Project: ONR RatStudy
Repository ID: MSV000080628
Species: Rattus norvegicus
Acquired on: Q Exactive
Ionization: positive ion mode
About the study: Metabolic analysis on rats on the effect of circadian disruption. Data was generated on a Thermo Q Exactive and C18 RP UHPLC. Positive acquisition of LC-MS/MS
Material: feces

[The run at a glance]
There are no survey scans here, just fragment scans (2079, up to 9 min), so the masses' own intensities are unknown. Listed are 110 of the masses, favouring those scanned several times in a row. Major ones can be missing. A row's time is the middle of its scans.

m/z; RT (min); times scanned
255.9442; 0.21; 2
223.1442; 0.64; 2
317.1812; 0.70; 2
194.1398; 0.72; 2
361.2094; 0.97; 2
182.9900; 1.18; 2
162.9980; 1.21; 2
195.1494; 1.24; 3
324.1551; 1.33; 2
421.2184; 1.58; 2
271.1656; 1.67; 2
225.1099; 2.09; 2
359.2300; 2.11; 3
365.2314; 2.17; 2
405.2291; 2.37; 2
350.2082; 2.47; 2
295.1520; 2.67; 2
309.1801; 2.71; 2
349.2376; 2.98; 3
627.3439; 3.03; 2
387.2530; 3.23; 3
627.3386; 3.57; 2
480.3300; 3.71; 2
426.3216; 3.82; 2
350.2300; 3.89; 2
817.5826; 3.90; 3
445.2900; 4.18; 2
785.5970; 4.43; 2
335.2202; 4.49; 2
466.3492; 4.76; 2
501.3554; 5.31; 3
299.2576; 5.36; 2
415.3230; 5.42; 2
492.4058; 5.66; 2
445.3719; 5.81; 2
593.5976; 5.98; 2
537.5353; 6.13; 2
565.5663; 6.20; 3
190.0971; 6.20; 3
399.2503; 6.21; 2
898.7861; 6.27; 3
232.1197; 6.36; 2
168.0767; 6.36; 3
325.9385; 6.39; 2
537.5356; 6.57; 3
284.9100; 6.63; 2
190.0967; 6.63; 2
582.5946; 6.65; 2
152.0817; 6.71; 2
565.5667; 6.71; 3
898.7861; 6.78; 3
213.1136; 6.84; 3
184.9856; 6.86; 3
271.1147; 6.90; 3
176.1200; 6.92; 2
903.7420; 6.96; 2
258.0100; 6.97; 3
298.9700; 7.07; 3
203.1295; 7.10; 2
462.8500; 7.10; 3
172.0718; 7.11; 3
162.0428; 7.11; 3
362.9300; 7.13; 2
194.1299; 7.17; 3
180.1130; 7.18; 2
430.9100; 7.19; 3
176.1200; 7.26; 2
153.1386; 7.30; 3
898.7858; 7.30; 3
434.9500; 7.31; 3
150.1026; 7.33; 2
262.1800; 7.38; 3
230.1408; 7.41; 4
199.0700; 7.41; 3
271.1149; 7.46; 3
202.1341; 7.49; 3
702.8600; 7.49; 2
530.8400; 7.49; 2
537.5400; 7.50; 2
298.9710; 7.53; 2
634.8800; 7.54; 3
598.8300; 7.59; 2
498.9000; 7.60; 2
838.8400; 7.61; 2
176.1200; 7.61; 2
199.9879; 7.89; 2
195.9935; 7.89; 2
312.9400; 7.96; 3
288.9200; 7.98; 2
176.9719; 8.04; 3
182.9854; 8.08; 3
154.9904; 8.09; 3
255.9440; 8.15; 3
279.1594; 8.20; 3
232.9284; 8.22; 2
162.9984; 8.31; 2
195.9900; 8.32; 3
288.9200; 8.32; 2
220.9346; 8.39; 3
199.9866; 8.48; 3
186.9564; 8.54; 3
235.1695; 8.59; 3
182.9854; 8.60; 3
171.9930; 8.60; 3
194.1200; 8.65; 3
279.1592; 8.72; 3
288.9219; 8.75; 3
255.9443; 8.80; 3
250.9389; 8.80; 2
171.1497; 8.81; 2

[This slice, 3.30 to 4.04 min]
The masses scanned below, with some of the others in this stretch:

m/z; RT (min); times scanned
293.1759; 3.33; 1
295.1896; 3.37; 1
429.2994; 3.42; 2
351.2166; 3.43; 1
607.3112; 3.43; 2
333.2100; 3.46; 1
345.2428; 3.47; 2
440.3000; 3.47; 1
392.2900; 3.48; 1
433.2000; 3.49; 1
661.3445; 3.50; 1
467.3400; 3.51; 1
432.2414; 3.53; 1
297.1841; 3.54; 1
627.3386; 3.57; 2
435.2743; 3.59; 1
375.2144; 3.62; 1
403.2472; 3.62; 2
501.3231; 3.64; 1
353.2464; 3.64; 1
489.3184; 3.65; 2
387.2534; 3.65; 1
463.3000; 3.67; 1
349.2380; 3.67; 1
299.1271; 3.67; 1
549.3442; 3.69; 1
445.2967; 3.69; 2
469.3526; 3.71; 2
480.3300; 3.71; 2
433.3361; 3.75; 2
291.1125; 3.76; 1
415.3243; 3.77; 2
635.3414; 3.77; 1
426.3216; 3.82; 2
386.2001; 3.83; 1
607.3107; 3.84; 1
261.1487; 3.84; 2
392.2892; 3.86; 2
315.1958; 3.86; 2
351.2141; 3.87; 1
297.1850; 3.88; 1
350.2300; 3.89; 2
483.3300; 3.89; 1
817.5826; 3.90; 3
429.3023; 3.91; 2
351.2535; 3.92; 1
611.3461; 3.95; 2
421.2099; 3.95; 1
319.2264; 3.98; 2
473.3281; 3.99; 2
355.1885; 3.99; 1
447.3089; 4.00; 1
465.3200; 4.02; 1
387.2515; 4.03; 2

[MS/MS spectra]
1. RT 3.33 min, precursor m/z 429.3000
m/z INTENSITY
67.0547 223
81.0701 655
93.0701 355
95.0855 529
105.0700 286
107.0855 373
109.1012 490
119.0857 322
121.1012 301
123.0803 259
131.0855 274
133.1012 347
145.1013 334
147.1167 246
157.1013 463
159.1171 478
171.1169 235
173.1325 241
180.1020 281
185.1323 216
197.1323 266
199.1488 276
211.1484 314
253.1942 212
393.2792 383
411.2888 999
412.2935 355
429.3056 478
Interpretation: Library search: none. No confident formula. Losses from the precursor: H2O to 411.2888, 2 H2O to 393.2792. By mass alone: 173.1325 C13H17+, 171.1169 C13H15+, 159.1171 C12H15+, 157.1013 C12H13+, 147.1167 C11H15+, 145.1013 C11H13+, 133.1012 C10H13+, 131.0855 C10H11+, 121.1012 C9H13+, 119.0857 C9H11+, 109.1012 C8H13+, 107.0855 C8H11+, 105.0700 C8H9+, 95.0855 C7H11+, 93.0701 C7H9+, 81.0701 C6H9+, 67.0547 C5H7+.

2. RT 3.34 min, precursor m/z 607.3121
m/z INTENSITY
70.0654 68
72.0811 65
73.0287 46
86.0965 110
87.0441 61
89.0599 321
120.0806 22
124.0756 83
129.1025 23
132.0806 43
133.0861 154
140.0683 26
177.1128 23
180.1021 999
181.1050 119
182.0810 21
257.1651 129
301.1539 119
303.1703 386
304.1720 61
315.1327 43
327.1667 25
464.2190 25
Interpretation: Ion formula probably C33H43N4O7+. Class: Tetrapyrroles and derivatives.
Assigned peaks:
- m/z 70.0654 C4H8N+
- m/z 72.0811 C4H10N+
- m/z 73.0287 C3H5O2+
- m/z 86.0965 C5H12N+
- m/z 87.0441 C4H7O2+
- m/z 124.0756 C7H10NO+
- m/z 132.0806 C9H10N+
- m/z 180.1021 C10H14NO2+
- m/z 257.1651 C16H21N2O+
- m/z 301.1539 C17H21N2O3+
- m/z 303.1703 C17H23N2O3+
- m/z 315.1327 C17H19N2O4+

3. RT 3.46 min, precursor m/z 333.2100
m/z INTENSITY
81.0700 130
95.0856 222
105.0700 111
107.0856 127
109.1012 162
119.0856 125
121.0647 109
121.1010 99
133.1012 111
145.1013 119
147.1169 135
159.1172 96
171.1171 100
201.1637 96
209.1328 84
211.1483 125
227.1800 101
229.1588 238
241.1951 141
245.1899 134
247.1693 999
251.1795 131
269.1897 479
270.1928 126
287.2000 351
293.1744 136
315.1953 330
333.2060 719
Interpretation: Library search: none. No confident formula. By mass alone: 171.1171 C13H15+, 159.1172 C12H15+, 147.1169 C11H15+, 145.1013 C11H13+, 133.1012 C10H13+, 121.1010 C9H13+, 119.0856 C9H11+, 109.1012 C8H13+, 107.0856 C8H11+, 105.0700 C8H9+, 95.0856 C7H11+, 81.0700 C6H9+.

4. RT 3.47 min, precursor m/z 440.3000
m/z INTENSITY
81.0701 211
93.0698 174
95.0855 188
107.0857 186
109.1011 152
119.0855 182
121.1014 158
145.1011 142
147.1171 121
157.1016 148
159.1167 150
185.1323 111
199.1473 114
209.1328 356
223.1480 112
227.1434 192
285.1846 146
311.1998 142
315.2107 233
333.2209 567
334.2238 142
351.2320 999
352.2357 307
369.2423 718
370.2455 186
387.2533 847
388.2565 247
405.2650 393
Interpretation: C24H42NO6+; most likely C24H38O6 as [M+NH4]+. No structure assigned. Class: Steroids and steroid derivatives.
Assigned peaks:
- m/z 81.0701 C6H9+
- m/z 93.0698 C7H9+
- m/z 95.0855 C7H11+
- m/z 107.0857 C8H11+
- m/z 109.1011 C8H13+
- m/z 119.0855 C9H11+
- m/z 121.1014 C9H13+
- m/z 145.1011 C11H13+
- m/z 147.1171 C11H15+
- m/z 157.1016 C12H13+
- m/z 159.1167 C12H15+
- m/z 185.1323 C14H17+
- m/z 199.1473 C15H19+
- m/z 209.1328 C16H17+
- m/z 223.1480 C17H19+
- m/z 227.1434 C16H19O+
- m/z 311.1998 C21H27O2+
- m/z 351.2320 C24H31O2+
- m/z 369.2423 C24H33O3+
- m/z 387.2533 C24H35O4+
- m/z 405.2650 C24H37O5+
Possible structures for C24H38O6 [M+NH4]+ (probability):
- 0.15 CC(CCC(=O)O)C1CCC2C3C(=O)C(O)C4CC(O)CCC4(C)C3CC(O)C12C
- 0.11 CC(CCC(=O)O)C1CCC2C3C(O)CC4CC(O)CCC4(C)C3C(=O)C(O)C12C
- 0.05 CC(CCC(=O)O)C1CCC2C3C(O)CC4CC(=O)C(O)CC4(C)C3CC(O)C12C
- 0.69 other

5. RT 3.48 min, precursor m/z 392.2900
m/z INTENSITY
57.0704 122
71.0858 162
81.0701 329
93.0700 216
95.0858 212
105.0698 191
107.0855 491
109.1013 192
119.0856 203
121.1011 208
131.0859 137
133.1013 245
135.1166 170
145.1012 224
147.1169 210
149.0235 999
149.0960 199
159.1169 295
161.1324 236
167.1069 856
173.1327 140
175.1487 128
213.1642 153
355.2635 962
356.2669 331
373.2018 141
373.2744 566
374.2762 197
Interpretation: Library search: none. No confident formula. By mass alone: 173.1327 C13H17+, 161.1324 C12H17+, 159.1169 C12H15+, 147.1169 C11H15+, 145.1012 C11H13+, 135.1166 C10H15+, 133.1013 C10H13+, 131.0859 C10H11+, 121.1011 C9H13+, 119.0856 C9H11+, 109.1013 C8H13+, 107.0855 C8H11+, 105.0698 C8H9+, 95.0858 C7H11+, 93.0700 C7H9+, 81.0701 C6H9+, 71.0858 C5H11+, 57.0704 C4H9+.

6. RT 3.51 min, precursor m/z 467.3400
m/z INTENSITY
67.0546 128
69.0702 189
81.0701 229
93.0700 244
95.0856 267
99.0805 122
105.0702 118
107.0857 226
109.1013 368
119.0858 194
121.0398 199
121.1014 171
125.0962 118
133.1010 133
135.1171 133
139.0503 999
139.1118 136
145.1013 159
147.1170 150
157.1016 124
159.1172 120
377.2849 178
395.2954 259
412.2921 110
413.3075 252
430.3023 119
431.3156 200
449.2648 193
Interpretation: Ion formula probably C27H47O6+.
Assigned peaks:
- m/z 67.0546 C5H7+
- m/z 69.0702 C5H9+
- m/z 81.0701 C6H9+
- m/z 93.0700 C7H9+
- m/z 95.0856 C7H11+
- m/z 99.0805 C6H11O+
- m/z 105.0702 C8H9+
- m/z 107.0857 C8H11+
- m/z 109.1013 C8H13+
- m/z 119.0858 C9H11+
- m/z 121.1014 C9H13+
- m/z 125.0962 C8H13O+
- m/z 133.1010 C10H13+
- m/z 135.1171 C10H15+
- m/z 139.1118 C9H15O+
- m/z 145.1013 C11H13+
- m/z 147.1170 C11H15+
- m/z 157.1016 C12H13+
- m/z 159.1172 C12H15+
- m/z 377.2849 C27H37O+
- m/z 395.2954 C27H39O2+
- m/z 413.3075 C27H41O3+
- m/z 431.3156 C27H43O4+

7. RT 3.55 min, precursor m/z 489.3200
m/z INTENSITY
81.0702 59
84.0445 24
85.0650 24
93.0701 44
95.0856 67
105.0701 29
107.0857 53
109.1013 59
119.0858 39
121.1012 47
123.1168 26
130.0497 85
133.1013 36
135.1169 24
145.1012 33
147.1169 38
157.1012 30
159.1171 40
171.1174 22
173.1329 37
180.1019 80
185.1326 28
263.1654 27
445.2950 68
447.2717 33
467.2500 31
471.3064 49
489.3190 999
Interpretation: C27H46NaO6+; most likely C27H46O6 as [M+Na]+. No structure assigned.
Assigned peaks:
- m/z 81.0702 C6H9+
- m/z 85.0650 C5H9O+
- m/z 93.0701 C7H9+
- m/z 95.0856 C7H11+
- m/z 105.0701 C8H9+
- m/z 107.0857 C8H11+
- m/z 109.1013 C8H13+
- m/z 119.0858 C9H11+
- m/z 121.1012 C9H13+
- m/z 123.1168 C9H15+
- m/z 133.1013 C10H13+
- m/z 135.1169 C10H15+
- m/z 145.1012 C11H13+
- m/z 147.1169 C11H15+
- m/z 157.1012 C12H13+
- m/z 159.1171 C12H15+
- m/z 171.1174 C13H15+
- m/z 173.1329 C13H17+
- m/z 185.1326 C14H17+
- m/z 263.1654 C16H23O3+
- m/z 447.2717 C24H40NaO6+
- m/z 471.3064 C27H44NaO5+
- m/z 489.3190 precursor

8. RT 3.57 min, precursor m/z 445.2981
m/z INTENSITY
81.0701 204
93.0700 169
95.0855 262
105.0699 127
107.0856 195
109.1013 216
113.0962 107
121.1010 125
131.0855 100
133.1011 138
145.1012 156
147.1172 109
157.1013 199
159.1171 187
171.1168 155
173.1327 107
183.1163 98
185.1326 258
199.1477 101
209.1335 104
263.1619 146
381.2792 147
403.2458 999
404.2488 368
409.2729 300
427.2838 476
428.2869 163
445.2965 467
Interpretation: Composition C27H41O5+; not identified further. A better scan would help confirm this.
Assigned peaks:
- m/z 81.0701 C6H9+
- m/z 93.0700 C7H9+
- m/z 95.0855 C7H11+
- m/z 105.0699 C8H9+
- m/z 107.0856 C8H11+
- m/z 109.1013 C8H13+
- m/z 113.0962 C7H13O+
- m/z 121.1010 C9H13+
- m/z 131.0855 C10H11+
- m/z 133.1011 C10H13+
- m/z 145.1012 C11H13+
- m/z 147.1172 C11H15+
- m/z 157.1013 C12H13+
- m/z 159.1171 C12H15+
- m/z 171.1168 C13H15+
- m/z 173.1327 C13H17+
- m/z 183.1163 C14H15+
- m/z 185.1326 C14H17+
- m/z 199.1477 C15H19+
- m/z 209.1335 C16H17+
- m/z 381.2792 C26H37O2+
- m/z 403.2458 C24H35O5+
- m/z 409.2729 C27H37O3+
- m/z 427.2838 C27H39O4+
- m/z 445.2965 precursor

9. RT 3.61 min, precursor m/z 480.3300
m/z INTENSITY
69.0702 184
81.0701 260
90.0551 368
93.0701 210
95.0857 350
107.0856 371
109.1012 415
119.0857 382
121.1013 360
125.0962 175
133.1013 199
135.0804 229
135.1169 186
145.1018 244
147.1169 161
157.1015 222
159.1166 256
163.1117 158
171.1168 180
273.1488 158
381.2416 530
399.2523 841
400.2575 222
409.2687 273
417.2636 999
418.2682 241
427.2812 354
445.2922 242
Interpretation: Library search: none. No confident formula. Losses from the precursor: H2O + NH3 to 445.2922. By mass alone: 171.1168 C13H15+, 159.1166 C12H15+, 157.1015 C12H13+, 147.1169 C11H15+, 145.1018 C11H13+, 135.1169 C10H15+, 133.1013 C10H13+, 121.1013 C9H13+, 119.0857 C9H11+, 109.1012 C8H13+, 107.0856 C8H11+, 95.0857 C7H11+, 93.0701 C7H9+, 90.0551 C3H8NO2+, 81.0701 C6H9+, 69.0702 C5H9+.

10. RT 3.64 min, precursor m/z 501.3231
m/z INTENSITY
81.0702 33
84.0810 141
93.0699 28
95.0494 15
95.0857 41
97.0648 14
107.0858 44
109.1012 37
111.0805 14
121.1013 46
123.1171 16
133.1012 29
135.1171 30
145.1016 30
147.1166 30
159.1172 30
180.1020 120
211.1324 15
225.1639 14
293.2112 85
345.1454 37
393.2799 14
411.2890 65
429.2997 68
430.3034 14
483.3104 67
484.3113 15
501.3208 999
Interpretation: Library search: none. Ranked ion formulas (unconfirmed): C31H41N4O2+ 0.23. By mass alone: 159.1172 C12H15+, 147.1166 C11H15+, 145.1016 C11H13+, 135.1171 C10H15+, 133.1012 C10H13+, 123.1171 C9H15+, 121.1013 C9H13+, 109.1012 C8H13+, 107.0858 C8H11+, 95.0857 C7H11+, 93.0699 C7H9+, 84.0810 C5H10N+, 81.0702 C6H9+. Possible markers: 84.0810 (lysine or pipecolate immonium).

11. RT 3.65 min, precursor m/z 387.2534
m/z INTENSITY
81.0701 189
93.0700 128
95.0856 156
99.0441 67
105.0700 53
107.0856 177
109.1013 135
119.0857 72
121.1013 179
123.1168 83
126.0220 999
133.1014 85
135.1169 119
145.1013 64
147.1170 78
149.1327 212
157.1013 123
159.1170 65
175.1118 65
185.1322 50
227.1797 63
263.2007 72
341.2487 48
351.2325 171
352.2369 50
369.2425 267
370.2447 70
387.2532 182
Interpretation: Composition C24H35O4+; not identified further.
Assigned peaks:
- m/z 81.0701 C6H9+
- m/z 93.0700 C7H9+
- m/z 95.0856 C7H11+
- m/z 99.0441 C5H7O2+
- m/z 105.0700 C8H9+
- m/z 107.0856 C8H11+
- m/z 109.1013 C8H13+
- m/z 119.0857 C9H11+
- m/z 121.1013 C9H13+
- m/z 123.1168 C9H15+
- m/z 133.1014 C10H13+
- m/z 135.1169 C10H15+
- m/z 145.1013 C11H13+
- m/z 147.1170 C11H15+
- m/z 149.1327 C11H17+
- m/z 157.1013 C12H13+
- m/z 159.1170 C12H15+
- m/z 175.1118 C12H15O+
- m/z 185.1322 C14H17+
- m/z 227.1797 C17H23+
- m/z 263.2007 C17H27O2+
- m/z 341.2487 C23H33O2+
- m/z 351.2325 C24H31O2+
- m/z 369.2425 C24H33O3+
- m/z 387.2532 precursor

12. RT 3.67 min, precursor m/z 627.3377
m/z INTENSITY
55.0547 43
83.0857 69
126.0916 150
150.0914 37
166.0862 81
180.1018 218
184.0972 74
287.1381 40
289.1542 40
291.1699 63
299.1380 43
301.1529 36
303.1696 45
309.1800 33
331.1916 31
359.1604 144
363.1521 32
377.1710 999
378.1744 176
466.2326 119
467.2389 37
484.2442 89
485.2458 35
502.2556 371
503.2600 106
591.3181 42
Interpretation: Ion formula probably C33H47N4O8+.
Assigned peaks:
- m/z 55.0547 C4H7+
- m/z 83.0857 C6H11+
- m/z 126.0916 C7H12NO+
- m/z 166.0862 C9H12NO2+
- m/z 180.1018 C10H14NO2+
- m/z 184.0972 C9H14NO3+
- m/z 287.1381 C16H19N2O3+
- m/z 291.1699 C16H23N2O3+
- m/z 299.1380 C17H19N2O3+
- m/z 303.1696 C17H23N2O3+
- m/z 359.1604 C19H23N2O5+
- m/z 377.1710 C19H25N2O6+
- m/z 466.2326 C26H32N3O5+
- m/z 484.2442 C26H34N3O6+
- m/z 502.2556 C26H36N3O7+
- m/z 591.3181 C33H43N4O6+

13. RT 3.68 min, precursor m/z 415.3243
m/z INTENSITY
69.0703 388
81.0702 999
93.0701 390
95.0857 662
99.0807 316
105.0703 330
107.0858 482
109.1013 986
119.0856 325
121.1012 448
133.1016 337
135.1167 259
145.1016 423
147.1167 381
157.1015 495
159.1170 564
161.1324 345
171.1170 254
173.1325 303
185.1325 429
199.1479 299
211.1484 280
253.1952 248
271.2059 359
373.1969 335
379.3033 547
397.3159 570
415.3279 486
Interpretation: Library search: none. Ranked ion formulas (unconfirmed): C24H47O3S+ 0.58. If C24H47O3S+: fragments: 397.3159 C24H45O2S+, 379.3033 C24H43OS+, 199.1479 C15H19+, 185.1325 C14H17+, 173.1325 C13H17+, 171.1170 C13H15+, 161.1324 C12H17+, 159.1170 C12H15+, 157.1015 C12H13+, 147.1167 C11H15+, 145.1016 C11H13+, 135.1167 C10H15+, 133.1016 C10H13+, 121.1012 C9H13+, 119.0856 C9H11+, 109.1013 C8H13+, 107.0858 C8H11+, 105.0703 C8H9+, 99.0807 C6H11O+, 95.0857 C7H11+, 93.0701 C7H9+, 81.0702 C6H9+, 69.0703 C5H9+. Losses from the precursor: H2O to 397.3159, 2 H2O to 379.3033.

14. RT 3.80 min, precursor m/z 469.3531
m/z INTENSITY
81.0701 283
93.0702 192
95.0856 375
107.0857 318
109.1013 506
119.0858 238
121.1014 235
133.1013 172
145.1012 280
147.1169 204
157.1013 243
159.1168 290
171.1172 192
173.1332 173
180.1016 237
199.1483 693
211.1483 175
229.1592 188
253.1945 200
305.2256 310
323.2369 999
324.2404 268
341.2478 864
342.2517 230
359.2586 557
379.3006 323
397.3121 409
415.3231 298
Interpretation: C27H49O6+; most likely C27H48O6 as [M+H]+. No structure assigned. A better scan would help confirm this.
Assigned peaks:
- m/z 81.0701 C6H9+
- m/z 93.0702 C7H9+
- m/z 95.0856 C7H11+
- m/z 107.0857 C8H11+
- m/z 109.1013 C8H13+
- m/z 119.0858 C9H11+
- m/z 121.1014 C9H13+
- m/z 133.1013 C10H13+
- m/z 145.1012 C11H13+
- m/z 147.1169 C11H15+
- m/z 157.1013 C12H13+
- m/z 159.1168 C12H15+
- m/z 171.1172 C13H15+
- m/z 173.1332 C13H17+
- m/z 199.1483 C15H19+
- m/z 211.1483 C16H19+
- m/z 229.1592 C16H21O+
- m/z 253.1945 C19H25+
- m/z 379.3006 C27H39O+
- m/z 397.3121 C27H41O2+
- m/z 415.3231 C27H43O3+

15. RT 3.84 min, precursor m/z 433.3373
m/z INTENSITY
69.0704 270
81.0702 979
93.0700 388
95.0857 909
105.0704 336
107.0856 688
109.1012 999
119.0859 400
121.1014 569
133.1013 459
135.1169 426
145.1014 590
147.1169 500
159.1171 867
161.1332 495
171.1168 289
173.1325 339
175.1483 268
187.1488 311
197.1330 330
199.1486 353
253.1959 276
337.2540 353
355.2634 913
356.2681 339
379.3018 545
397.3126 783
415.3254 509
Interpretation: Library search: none. No confident formula. Losses from the precursor: H2O to 415.3254. By mass alone: 173.1325 C13H17+, 171.1168 C13H15+, 161.1332 C12H17+, 159.1171 C12H15+, 147.1169 C11H15+, 145.1014 C11H13+, 135.1169 C10H15+, 133.1013 C10H13+, 121.1014 C9H13+, 119.0859 C9H11+, 109.1012 C8H13+, 107.0856 C8H11+, 105.0704 C8H9+, 95.0857 C7H11+, 93.0700 C7H9+, 81.0702 C6H9+, 69.0704 C5H9+.

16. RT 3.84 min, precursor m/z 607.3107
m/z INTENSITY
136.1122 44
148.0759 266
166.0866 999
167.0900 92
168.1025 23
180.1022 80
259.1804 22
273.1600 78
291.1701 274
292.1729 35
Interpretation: Ion formula probably C33H43N4O7+.
Assigned peaks:
- m/z 136.1122 C9H14N+
- m/z 148.0759 C9H10NO+
- m/z 166.0866 C9H12NO2+
- m/z 180.1022 C10H14NO2+
- m/z 273.1600 C16H21N2O2+
- m/z 291.1701 C16H23N2O3+

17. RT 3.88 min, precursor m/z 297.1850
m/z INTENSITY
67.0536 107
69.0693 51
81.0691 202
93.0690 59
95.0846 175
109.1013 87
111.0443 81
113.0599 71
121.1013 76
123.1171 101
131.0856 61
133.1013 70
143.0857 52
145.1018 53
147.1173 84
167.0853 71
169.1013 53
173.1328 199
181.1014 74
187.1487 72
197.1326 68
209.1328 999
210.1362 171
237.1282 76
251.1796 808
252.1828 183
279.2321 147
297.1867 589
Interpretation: Composition C20H25O2+; not identified further.
Assigned peaks:
- m/z 67.0536 C5H7+
- m/z 69.0693 C5H9+
- m/z 81.0691 C6H9+
- m/z 93.0690 C7H9+
- m/z 95.0846 C7H11+
- m/z 109.1013 C8H13+
- m/z 111.0443 C6H7O2+
- m/z 113.0599 C6H9O2+
- m/z 121.1013 C9H13+
- m/z 123.1171 C9H15+
- m/z 131.0856 C10H11+
- m/z 133.1013 C10H13+
- m/z 143.0857 C11H11+
- m/z 145.1018 C11H13+
- m/z 147.1173 C11H15+
- m/z 167.0853 C13H11+
- m/z 169.1013 C13H13+
- m/z 173.1328 C13H17+
- m/z 181.1014 C14H13+
- m/z 187.1487 C14H19+
- m/z 197.1326 C15H17+
- m/z 209.1328 C16H17+
- m/z 237.1282 C17H17O+
- m/z 251.1796 C19H23+
- m/z 297.1867 precursor

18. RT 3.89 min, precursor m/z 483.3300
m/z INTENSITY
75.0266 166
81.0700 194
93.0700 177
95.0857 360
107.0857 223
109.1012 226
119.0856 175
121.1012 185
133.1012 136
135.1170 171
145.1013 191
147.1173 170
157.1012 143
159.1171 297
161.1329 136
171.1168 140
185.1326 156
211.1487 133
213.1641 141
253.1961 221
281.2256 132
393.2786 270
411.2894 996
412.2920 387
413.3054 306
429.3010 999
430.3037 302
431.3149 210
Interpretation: C27H47O7+; most likely C27H46O7 as [M+H]+. No structure assigned. Class: Steroids and steroid derivatives.
Assigned peaks:
- m/z 81.0700 C6H9+
- m/z 93.0700 C7H9+
- m/z 95.0857 C7H11+
- m/z 107.0857 C8H11+
- m/z 109.1012 C8H13+
- m/z 119.0856 C9H11+
- m/z 121.1012 C9H13+
- m/z 133.1012 C10H13+
- m/z 135.1170 C10H15+
- m/z 145.1013 C11H13+
- m/z 147.1173 C11H15+
- m/z 157.1012 C12H13+
- m/z 159.1171 C12H15+
- m/z 161.1329 C12H17+
- m/z 171.1168 C13H15+
- m/z 185.1326 C14H17+
- m/z 211.1487 C16H19+
- m/z 213.1641 C16H21+
- m/z 253.1961 C19H25+
- m/z 393.2786 C27H37O2+
- m/z 411.2894 C27H39O3+
- m/z 429.3010 C27H41O4+

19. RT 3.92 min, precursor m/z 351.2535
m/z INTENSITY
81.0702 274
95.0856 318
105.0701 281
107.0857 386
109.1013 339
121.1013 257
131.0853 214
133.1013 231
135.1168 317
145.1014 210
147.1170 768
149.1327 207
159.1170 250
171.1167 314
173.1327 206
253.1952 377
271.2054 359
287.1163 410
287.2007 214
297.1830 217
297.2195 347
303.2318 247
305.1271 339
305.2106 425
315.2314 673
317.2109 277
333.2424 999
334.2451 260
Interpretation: Composition C21H35O4+; not identified further.
Assigned peaks:
- m/z 81.0702 C6H9+
- m/z 95.0856 C7H11+
- m/z 105.0701 C8H9+
- m/z 107.0857 C8H11+
- m/z 109.1013 C8H13+
- m/z 121.1013 C9H13+
- m/z 131.0853 C10H11+
- m/z 133.1013 C10H13+
- m/z 135.1168 C10H15+
- m/z 145.1014 C11H13+
- m/z 147.1170 C11H15+
- m/z 149.1327 C11H17+
- m/z 159.1170 C12H15+
- m/z 171.1167 C13H15+
- m/z 173.1327 C13H17+
- m/z 253.1952 C19H25+
- m/z 271.2054 C19H27O+
- m/z 287.2007 C19H27O2+
- m/z 303.2318 C20H31O2+
- m/z 305.2106 C19H29O3+
- m/z 315.2314 C21H31O2+
- m/z 317.2109 C20H29O3+
- m/z 333.2424 C21H33O3+

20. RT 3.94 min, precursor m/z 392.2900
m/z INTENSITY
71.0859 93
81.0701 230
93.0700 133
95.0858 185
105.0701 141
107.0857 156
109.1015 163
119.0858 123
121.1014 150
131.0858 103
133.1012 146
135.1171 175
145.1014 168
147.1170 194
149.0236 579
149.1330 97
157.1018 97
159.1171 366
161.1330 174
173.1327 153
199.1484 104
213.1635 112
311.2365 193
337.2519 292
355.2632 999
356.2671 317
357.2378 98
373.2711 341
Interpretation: Ion formula probably C24H39O4+. What was isolated is the M+1 isotope of that ion.

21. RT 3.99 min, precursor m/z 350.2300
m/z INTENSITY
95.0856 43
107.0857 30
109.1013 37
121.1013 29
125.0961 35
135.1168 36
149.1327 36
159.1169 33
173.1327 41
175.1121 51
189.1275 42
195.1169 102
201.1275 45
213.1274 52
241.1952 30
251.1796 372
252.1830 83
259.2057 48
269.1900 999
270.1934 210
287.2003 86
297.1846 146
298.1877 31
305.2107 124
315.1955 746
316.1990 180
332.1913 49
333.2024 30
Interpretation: [M+NH4]+ of C20H28O4; a weak lead is CC(C)(O)c1ccc2c(c1)C(O)CC1C(C)(C(=O)O)CCCC21C or something close to it.
Assigned peaks:
- m/z 95.0856 C7H11+
- m/z 173.1327 C13H17+
- m/z 175.1121 C12H15O+
- m/z 189.1275 C13H17O+
- m/z 201.1275 C14H17O+
- m/z 251.1796 C19H23+
- m/z 259.2057 C18H27O+
- m/z 269.1900 C19H25O+
- m/z 287.2003 C19H27O2+
- m/z 297.1846 C20H25O2+
- m/z 305.2107 C19H29O3+
- m/z 315.1955 C20H27O3+
Possible structures for C20H28O4 [M+NH4]+ (probability):
- 0.28 CC(C)(O)c1ccc2c(c1)C(O)CC1C(C)(C(=O)O)CCCC21C
- 0.12 CC(CO)c1ccc2c(c1)C(O)CC1C(C)(C(=O)O)CCCC21C
- 0.05 1beta,7beta-Dihydroxydehydroabietic acid, CC(C)c1ccc2c(c1)C(O)CC1C(C)(C(=O)O)CCC(O)C21C
- 0.03 CC(C)(O)c1ccc2c(c1)CCC1C(C)(C(=O)O)CCC(O)C21C
- 0.03 CC(O)(CO)c1ccc2c(c1)CCC1C(C)(C(=O)O)CCCC21C
- 0.49 other

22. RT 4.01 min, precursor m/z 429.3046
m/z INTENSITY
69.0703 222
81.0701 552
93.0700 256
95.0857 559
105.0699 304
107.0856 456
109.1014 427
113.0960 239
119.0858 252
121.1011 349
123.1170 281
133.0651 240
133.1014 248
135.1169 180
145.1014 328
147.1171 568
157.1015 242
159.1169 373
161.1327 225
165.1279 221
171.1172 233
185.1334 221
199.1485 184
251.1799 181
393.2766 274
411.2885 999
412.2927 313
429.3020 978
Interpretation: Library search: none. No confident formula. By mass alone: 171.1172 C13H15+, 165.1279 C11H17O+, 161.1327 C12H17+, 159.1169 C12H15+, 157.1015 C12H13+, 147.1171 C11H15+, 145.1014 C11H13+, 135.1169 C10H15+, 133.1014 C10H13+, 123.1170 C9H15+, 121.1011 C9H13+, 119.0858 C9H11+, 109.1014 C8H13+, 107.0856 C8H11+, 105.0699 C8H9+, 95.0857 C7H11+, 93.0700 C7H9+, 81.0701 C6H9+, 69.0703 C5H9+.

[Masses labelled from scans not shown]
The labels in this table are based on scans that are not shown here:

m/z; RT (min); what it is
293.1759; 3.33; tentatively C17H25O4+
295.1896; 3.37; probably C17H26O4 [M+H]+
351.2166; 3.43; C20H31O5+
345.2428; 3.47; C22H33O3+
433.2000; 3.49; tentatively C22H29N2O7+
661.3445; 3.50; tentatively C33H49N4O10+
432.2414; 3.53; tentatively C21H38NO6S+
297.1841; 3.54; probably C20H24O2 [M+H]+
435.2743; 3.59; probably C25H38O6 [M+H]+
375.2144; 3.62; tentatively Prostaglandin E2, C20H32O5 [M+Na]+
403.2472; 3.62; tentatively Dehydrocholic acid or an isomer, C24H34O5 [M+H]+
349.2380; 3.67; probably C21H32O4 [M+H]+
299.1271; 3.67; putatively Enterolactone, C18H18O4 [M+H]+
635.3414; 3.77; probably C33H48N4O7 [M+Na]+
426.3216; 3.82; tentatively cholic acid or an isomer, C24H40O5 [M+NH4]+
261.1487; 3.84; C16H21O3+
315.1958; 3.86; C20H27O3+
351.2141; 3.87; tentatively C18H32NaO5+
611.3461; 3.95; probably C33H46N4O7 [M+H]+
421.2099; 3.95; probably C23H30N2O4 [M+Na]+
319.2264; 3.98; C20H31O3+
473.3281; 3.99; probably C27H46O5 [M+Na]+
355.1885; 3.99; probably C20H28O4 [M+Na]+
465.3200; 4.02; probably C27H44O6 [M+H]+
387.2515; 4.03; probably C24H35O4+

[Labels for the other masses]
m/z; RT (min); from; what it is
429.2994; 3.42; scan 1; not assigned
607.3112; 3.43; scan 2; tentatively C33H43N4O7+
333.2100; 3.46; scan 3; not assigned
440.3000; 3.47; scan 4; probably C24H38O6 [M+NH4]+
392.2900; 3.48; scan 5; not assigned
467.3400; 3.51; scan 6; tentatively C27H47O6+
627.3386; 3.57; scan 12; tentatively C33H47N4O8+
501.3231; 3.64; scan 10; not assigned
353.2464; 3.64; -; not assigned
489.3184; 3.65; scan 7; probably C27H46O6 [M+Na]+
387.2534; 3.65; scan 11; C24H35O4+
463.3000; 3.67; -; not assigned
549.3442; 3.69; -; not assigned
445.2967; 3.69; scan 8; probably C27H41O5+
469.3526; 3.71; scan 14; probably C27H48O6 [M+H]+
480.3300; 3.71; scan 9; not assigned
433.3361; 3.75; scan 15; not assigned
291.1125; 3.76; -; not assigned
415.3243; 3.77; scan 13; not assigned
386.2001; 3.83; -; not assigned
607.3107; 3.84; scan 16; tentatively C33H43N4O7+
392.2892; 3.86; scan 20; perhaps an isotope peak of C24H39O4+
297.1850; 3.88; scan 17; C20H25O2+
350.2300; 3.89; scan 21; tentatively CC(C)(O)c1ccc2c(c1)C(O)CC1C(C)(C(=O)O)CCCC21C or an isomer, C20H28O4 [M+NH4]+
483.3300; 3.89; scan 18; probably C27H46O7 [M+H]+
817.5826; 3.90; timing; probably [2M+H]+ of the molecule that gives 426.3216 (tentatively cholic acid or an isomer)
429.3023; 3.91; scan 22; not assigned
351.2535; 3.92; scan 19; C21H35O4+
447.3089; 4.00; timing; probably [M+H-H2O]+ of the molecule that gives 465.3200 (C27H44O6)

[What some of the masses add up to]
- At 3.82 min, 2 masses probably come from one molecule, tentatively cholic acid or an isomer (C24H40O5): 426.3216 [M+NH4]+ and 817.5826 [2M+H]+.
- At 4.02 min, 2 masses probably come from one molecule, C27H44O6: 465.3200 [M+H]+ and 447.3089 [M+H-H2O]+.